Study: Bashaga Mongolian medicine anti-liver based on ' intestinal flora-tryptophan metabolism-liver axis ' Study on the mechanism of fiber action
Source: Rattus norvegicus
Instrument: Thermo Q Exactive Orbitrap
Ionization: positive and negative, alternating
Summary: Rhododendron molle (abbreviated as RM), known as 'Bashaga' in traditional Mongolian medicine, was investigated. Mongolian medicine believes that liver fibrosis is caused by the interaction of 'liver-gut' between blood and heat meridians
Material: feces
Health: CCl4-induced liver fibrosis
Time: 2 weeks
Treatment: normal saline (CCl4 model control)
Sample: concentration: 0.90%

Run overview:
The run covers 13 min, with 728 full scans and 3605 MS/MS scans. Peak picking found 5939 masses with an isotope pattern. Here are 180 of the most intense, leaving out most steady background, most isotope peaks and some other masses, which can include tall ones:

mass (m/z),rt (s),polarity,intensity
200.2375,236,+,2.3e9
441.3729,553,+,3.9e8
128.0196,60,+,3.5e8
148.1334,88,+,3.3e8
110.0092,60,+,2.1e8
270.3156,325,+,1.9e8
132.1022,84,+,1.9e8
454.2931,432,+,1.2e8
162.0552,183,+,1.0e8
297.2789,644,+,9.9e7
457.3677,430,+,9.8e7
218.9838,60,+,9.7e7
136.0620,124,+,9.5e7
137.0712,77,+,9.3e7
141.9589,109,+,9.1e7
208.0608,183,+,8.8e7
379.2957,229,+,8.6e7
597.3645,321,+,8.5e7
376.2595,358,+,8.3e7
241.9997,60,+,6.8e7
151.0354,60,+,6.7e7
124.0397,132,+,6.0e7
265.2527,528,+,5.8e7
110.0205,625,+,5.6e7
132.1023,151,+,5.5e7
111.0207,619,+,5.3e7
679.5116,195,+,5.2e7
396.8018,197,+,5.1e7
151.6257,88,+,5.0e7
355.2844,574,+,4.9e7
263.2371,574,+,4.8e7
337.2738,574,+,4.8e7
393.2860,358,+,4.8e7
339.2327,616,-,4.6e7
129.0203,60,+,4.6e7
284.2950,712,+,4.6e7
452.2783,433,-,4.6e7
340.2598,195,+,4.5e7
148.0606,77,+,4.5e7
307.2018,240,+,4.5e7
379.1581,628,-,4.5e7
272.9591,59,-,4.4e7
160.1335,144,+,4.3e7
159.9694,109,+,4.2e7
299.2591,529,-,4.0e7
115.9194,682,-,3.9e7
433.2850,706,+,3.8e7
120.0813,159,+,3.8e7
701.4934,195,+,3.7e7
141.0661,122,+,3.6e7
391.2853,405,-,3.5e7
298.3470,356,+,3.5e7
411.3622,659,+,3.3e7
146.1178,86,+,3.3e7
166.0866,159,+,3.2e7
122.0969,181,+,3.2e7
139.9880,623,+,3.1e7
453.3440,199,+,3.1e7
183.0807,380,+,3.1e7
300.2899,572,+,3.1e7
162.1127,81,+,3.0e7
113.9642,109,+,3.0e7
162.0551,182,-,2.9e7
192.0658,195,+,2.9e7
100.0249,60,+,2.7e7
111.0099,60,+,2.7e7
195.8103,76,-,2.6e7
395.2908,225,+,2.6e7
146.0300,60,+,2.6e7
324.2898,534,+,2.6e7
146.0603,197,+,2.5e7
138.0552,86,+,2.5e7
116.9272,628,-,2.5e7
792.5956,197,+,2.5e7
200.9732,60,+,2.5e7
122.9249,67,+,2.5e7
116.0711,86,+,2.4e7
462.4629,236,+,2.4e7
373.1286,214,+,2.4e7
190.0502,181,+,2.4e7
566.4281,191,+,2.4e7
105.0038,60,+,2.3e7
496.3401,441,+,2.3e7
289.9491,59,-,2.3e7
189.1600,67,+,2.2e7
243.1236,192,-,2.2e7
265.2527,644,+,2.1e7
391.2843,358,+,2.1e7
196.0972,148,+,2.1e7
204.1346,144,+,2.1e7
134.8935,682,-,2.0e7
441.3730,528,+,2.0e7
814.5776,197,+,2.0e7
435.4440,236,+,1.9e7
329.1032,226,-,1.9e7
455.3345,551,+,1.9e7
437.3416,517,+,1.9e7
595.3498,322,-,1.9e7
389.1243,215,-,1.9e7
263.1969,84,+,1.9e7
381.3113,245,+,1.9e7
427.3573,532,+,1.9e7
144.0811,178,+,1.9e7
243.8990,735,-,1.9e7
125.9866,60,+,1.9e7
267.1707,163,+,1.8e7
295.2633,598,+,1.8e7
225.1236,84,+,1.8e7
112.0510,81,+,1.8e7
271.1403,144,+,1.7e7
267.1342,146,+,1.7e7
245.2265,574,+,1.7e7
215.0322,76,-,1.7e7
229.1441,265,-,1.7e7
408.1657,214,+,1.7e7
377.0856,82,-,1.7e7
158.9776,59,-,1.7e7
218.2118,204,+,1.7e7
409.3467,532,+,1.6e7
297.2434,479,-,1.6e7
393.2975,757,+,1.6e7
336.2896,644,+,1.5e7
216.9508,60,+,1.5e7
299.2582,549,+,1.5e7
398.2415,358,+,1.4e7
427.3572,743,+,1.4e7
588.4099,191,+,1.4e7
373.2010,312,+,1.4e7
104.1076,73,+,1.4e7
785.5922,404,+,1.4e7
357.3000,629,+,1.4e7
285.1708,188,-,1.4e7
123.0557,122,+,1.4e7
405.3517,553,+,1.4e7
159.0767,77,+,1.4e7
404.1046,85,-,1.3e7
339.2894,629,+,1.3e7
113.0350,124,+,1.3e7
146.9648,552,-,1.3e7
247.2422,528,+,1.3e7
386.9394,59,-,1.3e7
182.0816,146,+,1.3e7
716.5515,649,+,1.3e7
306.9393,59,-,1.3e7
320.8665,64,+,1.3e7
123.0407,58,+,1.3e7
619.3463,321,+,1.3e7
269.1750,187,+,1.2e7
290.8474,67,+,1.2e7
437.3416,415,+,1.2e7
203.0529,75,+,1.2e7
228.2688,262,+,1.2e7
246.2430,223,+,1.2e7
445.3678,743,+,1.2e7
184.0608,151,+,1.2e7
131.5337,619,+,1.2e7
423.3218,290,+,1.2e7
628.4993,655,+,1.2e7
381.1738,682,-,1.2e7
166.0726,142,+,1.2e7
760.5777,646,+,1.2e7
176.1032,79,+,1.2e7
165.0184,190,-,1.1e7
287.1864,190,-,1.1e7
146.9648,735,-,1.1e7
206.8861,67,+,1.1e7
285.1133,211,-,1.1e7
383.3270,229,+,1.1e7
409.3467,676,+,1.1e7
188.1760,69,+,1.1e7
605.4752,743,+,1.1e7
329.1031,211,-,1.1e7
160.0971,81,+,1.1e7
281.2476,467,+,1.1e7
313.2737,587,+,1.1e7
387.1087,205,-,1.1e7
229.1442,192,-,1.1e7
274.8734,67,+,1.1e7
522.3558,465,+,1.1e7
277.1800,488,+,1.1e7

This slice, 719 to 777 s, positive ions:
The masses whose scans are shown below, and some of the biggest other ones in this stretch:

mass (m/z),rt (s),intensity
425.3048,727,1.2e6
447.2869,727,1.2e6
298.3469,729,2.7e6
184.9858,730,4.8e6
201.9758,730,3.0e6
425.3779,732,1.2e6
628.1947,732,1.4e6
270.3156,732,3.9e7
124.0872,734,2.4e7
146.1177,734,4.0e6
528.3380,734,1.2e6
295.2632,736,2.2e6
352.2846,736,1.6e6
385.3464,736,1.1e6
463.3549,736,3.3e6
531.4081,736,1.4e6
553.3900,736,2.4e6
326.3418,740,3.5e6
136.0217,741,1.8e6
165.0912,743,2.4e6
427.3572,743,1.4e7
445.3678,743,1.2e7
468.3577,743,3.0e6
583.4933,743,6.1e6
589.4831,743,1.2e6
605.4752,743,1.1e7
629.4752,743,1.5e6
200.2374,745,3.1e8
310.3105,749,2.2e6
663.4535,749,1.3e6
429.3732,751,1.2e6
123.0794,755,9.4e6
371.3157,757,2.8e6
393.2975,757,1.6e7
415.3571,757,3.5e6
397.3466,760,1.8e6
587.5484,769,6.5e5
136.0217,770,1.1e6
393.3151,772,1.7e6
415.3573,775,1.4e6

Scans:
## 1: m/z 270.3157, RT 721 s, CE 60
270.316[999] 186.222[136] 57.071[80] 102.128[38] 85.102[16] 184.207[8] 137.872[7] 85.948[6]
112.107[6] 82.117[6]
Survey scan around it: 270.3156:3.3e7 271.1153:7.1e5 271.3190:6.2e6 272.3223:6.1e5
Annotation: Ion formula C18H40N+; adduct and structure open. Estimated probability 1.00. Class: Organonitrogen compounds.
Peak formulas, by exact mass:
  m/z 57.071 C4H9+
  m/z 85.102 C6H13+ (C12H27N lost)
  m/z 102.128 C6H16N+ (C12H24 lost)
  m/z 184.207 C12H26N+ (C6H14 lost)
  m/z 186.222 C12H28N+ (C6H12 lost)
  m/z 270.316 C18H40N+ (precursor)

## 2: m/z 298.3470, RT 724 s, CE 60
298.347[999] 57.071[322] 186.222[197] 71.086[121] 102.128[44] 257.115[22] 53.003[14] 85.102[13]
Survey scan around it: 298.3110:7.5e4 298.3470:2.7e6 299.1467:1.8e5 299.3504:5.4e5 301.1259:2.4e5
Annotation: Ion formula C20H44N+; adduct and structure open. Estimated probability 1.00. Class: Organonitrogen compounds.
Peak formulas, by exact mass:
  m/z 57.071 C4H9+
  m/z 71.086 C5H11+
  m/z 85.102 C6H13+
  m/z 102.128 C6H16N+ (C14H28 lost)
  m/z 186.222 C12H28N+ (C8H16 lost)
  m/z 298.347 C20H44N+ (precursor)

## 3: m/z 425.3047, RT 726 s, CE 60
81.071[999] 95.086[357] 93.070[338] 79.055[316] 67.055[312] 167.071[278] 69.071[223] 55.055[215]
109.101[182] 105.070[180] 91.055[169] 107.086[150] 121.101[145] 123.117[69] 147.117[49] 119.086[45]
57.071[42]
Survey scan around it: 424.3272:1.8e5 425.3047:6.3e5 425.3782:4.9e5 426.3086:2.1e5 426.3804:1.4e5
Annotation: Best ion formula, uncertain: C28H41O3+. Estimated probability 0.80.
Peak formulas, by exact mass:
  m/z 55.055 C4H7+
  m/z 57.071 C4H9+
  m/z 67.055 C5H7+
  m/z 69.071 C5H9+
  m/z 79.055 C6H7+
  m/z 81.071 C6H9+
  m/z 91.055 C7H7+
  m/z 93.070 C7H9+
  m/z 95.086 C7H11+
  m/z 105.070 C8H9+
  m/z 107.086 C8H11+
  m/z 109.101 C8H13+
  m/z 119.086 C9H11+
  m/z 121.101 C9H13+
  m/z 123.117 C9H15+
  m/z 147.117 C11H15+
  m/z 167.071 C9H11O3+

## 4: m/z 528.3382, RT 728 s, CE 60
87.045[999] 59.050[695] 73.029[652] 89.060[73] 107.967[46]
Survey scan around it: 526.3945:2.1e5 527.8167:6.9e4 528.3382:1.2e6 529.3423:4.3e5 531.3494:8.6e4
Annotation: Likely formula C24H46O11 ([M+NH4]+, ion C24H50NO11+). Estimated probability 0.95.
Peak formulas, by exact mass:
  m/z 59.050 C3H7O+
  m/z 73.029 C3H5O2+
  m/z 87.045 C4H7O2+
  m/z 89.060 C4H9O2+

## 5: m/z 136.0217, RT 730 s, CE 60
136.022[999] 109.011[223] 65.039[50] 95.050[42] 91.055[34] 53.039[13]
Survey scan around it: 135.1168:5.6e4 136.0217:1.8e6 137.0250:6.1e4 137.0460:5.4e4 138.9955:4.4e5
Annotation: Ion formula C7H6NS+; adduct and structure open. Estimated probability 1.00. Class: Benzothiazoles.
Peak formulas, by exact mass:
  m/z 65.039 C5H5+ (C2HNS lost)
  m/z 109.011 C6H5S+ (HCN lost)
  m/z 136.022 C7H6NS+ (precursor)

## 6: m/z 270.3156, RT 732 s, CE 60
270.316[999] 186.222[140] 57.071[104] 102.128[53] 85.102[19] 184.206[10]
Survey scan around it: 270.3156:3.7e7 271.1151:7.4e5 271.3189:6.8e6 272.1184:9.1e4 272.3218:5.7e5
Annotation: Ion formula C18H40N+; adduct and structure open. Estimated probability 1.00. Class: Organonitrogen compounds.
Peak formulas, by exact mass:
  m/z 57.071 C4H9+
  m/z 85.102 C6H13+ (C12H27N lost)
  m/z 102.128 C6H16N+ (C12H24 lost)
  m/z 186.222 C12H28N+ (C6H12 lost)
  m/z 270.316 C18H40N+ (precursor)

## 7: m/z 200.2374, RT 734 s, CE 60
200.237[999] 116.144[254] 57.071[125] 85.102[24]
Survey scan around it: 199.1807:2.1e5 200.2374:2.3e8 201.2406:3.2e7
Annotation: Ion formula C13H30N+; adduct and structure open. Estimated probability 1.00. Class: Organonitrogen compounds.
Peak formulas, by exact mass:
  m/z 57.071 C4H9+ (C9H21N lost)
  m/z 85.102 C6H13+ (C7H17N lost)
  m/z 116.144 C7H18N+ (C6H12 lost)
  m/z 200.237 C13H30N+ (precursor)

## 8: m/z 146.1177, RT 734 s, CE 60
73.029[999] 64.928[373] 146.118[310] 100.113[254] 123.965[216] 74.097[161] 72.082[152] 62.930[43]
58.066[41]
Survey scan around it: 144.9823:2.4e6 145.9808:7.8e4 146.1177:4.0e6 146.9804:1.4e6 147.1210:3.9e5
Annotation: Ion formula C7H16NO2+; adduct and structure open. Estimated probability 1.00.
Peak formulas, by exact mass:
  m/z 58.066 C3H8N+ (C4H8O2 lost)
  m/z 72.082 C4H10N+ (C3H6O2 lost)
  m/z 73.029 C3H5O2+ (C4H11N lost)
  m/z 74.097 C4H12N+ (C3H4O2 lost)
  m/z 100.113 C6H14N+ (CH2O2 lost)
  m/z 146.118 C7H16NO2+ (precursor)

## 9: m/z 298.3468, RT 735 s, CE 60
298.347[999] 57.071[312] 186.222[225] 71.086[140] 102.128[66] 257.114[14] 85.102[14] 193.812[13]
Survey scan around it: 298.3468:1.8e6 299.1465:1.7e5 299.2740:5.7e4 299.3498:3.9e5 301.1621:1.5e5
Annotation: Ion formula C20H44N+; adduct and structure open. Estimated probability 1.00. Class: Organonitrogen compounds.
Peak formulas, by exact mass:
  m/z 57.071 C4H9+
  m/z 71.086 C5H11+
  m/z 85.102 C6H13+
  m/z 102.128 C6H16N+ (C14H28 lost)
  m/z 186.222 C12H28N+ (C8H16 lost)
  m/z 298.347 C20H44N+ (precursor)

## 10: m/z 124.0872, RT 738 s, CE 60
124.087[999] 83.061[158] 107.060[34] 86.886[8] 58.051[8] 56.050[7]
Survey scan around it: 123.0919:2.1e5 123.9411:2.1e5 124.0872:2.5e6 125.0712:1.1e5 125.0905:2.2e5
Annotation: Ion formula C6H10N3+; adduct and structure open. Estimated probability 1.00.
Peak formulas, by exact mass:
  m/z 56.050 C3H6N+ (C3H4N2 lost)
  m/z 83.061 C4H7N2+ (C2H3N lost)
  m/z 107.060 C6H7N2+ (NH3 lost)
  m/z 124.087 C6H10N3+ (precursor)

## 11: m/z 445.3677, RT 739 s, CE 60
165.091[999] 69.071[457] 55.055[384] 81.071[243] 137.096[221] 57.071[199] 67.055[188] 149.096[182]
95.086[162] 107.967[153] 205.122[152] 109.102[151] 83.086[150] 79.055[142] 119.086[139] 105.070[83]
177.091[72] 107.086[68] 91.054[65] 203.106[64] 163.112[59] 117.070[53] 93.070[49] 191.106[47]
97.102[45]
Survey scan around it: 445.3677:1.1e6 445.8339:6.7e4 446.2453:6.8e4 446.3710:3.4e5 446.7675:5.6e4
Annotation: Ion formula C29H49O3+; adduct and structure open. Estimated probability 1.00. Class: Prenol lipids.
Peak formulas, by exact mass:
  m/z 55.055 C4H7+
  m/z 57.071 C4H9+
  m/z 67.055 C5H7+
  m/z 69.071 C5H9+
  m/z 79.055 C6H7+
  m/z 81.071 C6H9+
  m/z 83.086 C6H11+
  m/z 91.054 C7H7+
  m/z 93.070 C7H9+
  m/z 95.086 C7H11+
  m/z 97.102 C7H13+
  m/z 105.070 C8H9+
  m/z 107.086 C8H11+
  m/z 109.102 C8H13+
  m/z 117.070 C9H9+
  m/z 119.086 C9H11+
  m/z 137.096 C9H13O+
  m/z 149.096 C10H13O+
  m/z 165.091 C10H13O2+

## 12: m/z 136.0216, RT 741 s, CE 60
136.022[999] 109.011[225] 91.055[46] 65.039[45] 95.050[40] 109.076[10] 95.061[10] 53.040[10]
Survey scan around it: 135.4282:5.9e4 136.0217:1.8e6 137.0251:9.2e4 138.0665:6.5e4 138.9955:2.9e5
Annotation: Ion formula C7H6NS+; adduct and structure open. Estimated probability 1.00. Class: Benzothiazoles.
Peak formulas, by exact mass:
  m/z 65.039 C5H5+ (C2HNS lost)
  m/z 109.011 C6H5S+ (HCN lost)
  m/z 136.022 C7H6NS+ (precursor)

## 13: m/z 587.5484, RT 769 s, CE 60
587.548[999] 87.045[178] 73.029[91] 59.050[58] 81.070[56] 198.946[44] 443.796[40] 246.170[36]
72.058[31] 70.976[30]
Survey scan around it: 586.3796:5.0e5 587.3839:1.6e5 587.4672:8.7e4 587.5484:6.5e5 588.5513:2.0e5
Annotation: Small ions: 87.045 C4H7O2+, 81.070 C6H9+.

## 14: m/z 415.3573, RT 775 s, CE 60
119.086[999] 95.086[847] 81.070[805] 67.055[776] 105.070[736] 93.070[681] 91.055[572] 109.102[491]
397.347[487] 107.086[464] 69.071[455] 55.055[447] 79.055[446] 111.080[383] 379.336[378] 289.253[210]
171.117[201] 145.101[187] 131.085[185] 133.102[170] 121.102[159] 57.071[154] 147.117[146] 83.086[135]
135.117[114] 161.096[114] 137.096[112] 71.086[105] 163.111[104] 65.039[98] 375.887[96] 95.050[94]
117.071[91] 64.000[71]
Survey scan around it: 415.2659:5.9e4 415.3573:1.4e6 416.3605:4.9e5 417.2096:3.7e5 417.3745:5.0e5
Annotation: Ion formula C28H47O2+; adduct and structure open. Estimated probability 0.99.
Peak formulas, by exact mass:
  m/z 55.055 C4H7+
  m/z 57.071 C4H9+
  m/z 65.039 C5H5+
  m/z 67.055 C5H7+
  m/z 69.071 C5H9+
  m/z 71.086 C5H11+
  m/z 79.055 C6H7+
  m/z 81.070 C6H9+
  m/z 83.086 C6H11+
  m/z 91.055 C7H7+
  m/z 93.070 C7H9+
  m/z 95.050 C6H7O+
  m/z 95.086 C7H11+
  m/z 105.070 C8H9+
  m/z 107.086 C8H11+
  m/z 109.102 C8H13+
  m/z 111.080 C7H11O+
  m/z 117.071 C9H9+
  m/z 119.086 C9H11+
  m/z 121.102 C9H13+
  m/z 131.085 C10H11+
  m/z 133.102 C10H13+
  m/z 135.117 C10H15+
  m/z 137.096 C9H13O+
  m/z 145.101 C11H13+
  m/z 147.117 C11H15+
  m/z 161.096 C11H13O+
  m/z 171.117 C13H15+
  m/z 289.253 C20H33O+ (C8H14O lost)

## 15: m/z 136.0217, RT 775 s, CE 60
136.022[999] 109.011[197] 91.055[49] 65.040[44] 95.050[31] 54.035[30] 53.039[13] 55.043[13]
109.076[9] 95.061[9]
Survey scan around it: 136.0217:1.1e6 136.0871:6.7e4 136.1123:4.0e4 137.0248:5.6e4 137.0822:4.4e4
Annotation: Likely Benzothiazole, c1ccc2scnc2c1 (C7H5NS, [M+H]+). Estimated probability 0.81. Class: Benzothiazoles.
Peak formulas, by exact mass:
  m/z 54.035 C3H4N+ (C4H2S lost)
  m/z 65.040 C5H5+ (C2HNS lost)
  m/z 109.011 C6H5S+ (HCN lost)
  m/z 136.022 C7H6NS+ (precursor)
Candidates for C7H5NS [M+H]+, with the chance of each:
  Benzothiazole, c1ccc2scnc2c1, p=0.81
  1,2-benzisothiazole, c1ccc2sncc2c1, p=0.05
  other, p=0.14

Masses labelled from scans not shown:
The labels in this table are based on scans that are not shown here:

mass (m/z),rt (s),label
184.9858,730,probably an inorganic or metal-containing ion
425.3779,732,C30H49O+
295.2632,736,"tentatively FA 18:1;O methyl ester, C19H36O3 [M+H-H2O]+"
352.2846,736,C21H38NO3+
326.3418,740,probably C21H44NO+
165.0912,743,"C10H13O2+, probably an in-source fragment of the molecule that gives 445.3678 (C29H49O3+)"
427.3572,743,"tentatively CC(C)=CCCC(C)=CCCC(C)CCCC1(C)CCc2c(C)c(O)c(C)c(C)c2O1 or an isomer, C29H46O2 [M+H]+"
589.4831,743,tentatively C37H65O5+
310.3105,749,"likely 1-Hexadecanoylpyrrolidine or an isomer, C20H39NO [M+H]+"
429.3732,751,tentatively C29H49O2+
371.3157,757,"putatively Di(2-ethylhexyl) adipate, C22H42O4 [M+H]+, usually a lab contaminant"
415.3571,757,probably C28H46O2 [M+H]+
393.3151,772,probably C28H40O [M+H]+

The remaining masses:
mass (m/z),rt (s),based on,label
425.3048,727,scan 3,tentatively C28H41O3+
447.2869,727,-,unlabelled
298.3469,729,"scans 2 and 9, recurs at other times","C20H44N+ (perhaps background, or a peak's tail)"
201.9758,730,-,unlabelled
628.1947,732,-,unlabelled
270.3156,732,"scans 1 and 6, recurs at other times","C18H40N+ (perhaps background, or a peak's tail)"
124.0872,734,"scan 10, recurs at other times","C6H10N3+ (perhaps background, or a peak's tail)"
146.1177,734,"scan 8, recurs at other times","C7H16NO2+ (perhaps background, or a peak's tail)"
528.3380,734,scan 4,probably C24H46O11 [M+NH4]+
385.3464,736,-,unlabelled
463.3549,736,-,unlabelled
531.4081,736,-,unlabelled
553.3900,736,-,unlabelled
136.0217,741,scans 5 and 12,C7H6NS+
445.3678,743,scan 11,C29H49O3+
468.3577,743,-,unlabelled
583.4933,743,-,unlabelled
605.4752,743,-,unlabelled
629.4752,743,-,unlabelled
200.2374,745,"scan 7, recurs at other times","C13H30N+ (perhaps background, or a peak's tail)"
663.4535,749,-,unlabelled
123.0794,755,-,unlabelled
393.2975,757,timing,"probably [M+Na]+ of the molecule that gives 371.3157 (putatively Di(2-ethylhexyl) adipate), usually a lab contaminant"
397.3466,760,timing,probably [M+H-H2O]+ of the molecule that gives 415.3571 (C28H46O2)
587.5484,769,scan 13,unlabelled
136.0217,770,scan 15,"likely Benzothiazole, C7H5NS [M+H]+, usually a lab contaminant"
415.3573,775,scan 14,C28H47O2+

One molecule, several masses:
- At 757 s, 2 masses probably come from one molecule, putatively Di(2-ethylhexyl) adipate (C22H42O4), usually a lab contaminant: 371.3157 [M+H]+ and 393.2975 [M+Na]+.
- At 757 s, 2 masses probably come from one molecule, C28H46O2: 415.3571 [M+H]+ and 397.3466 [M+H-H2O]+.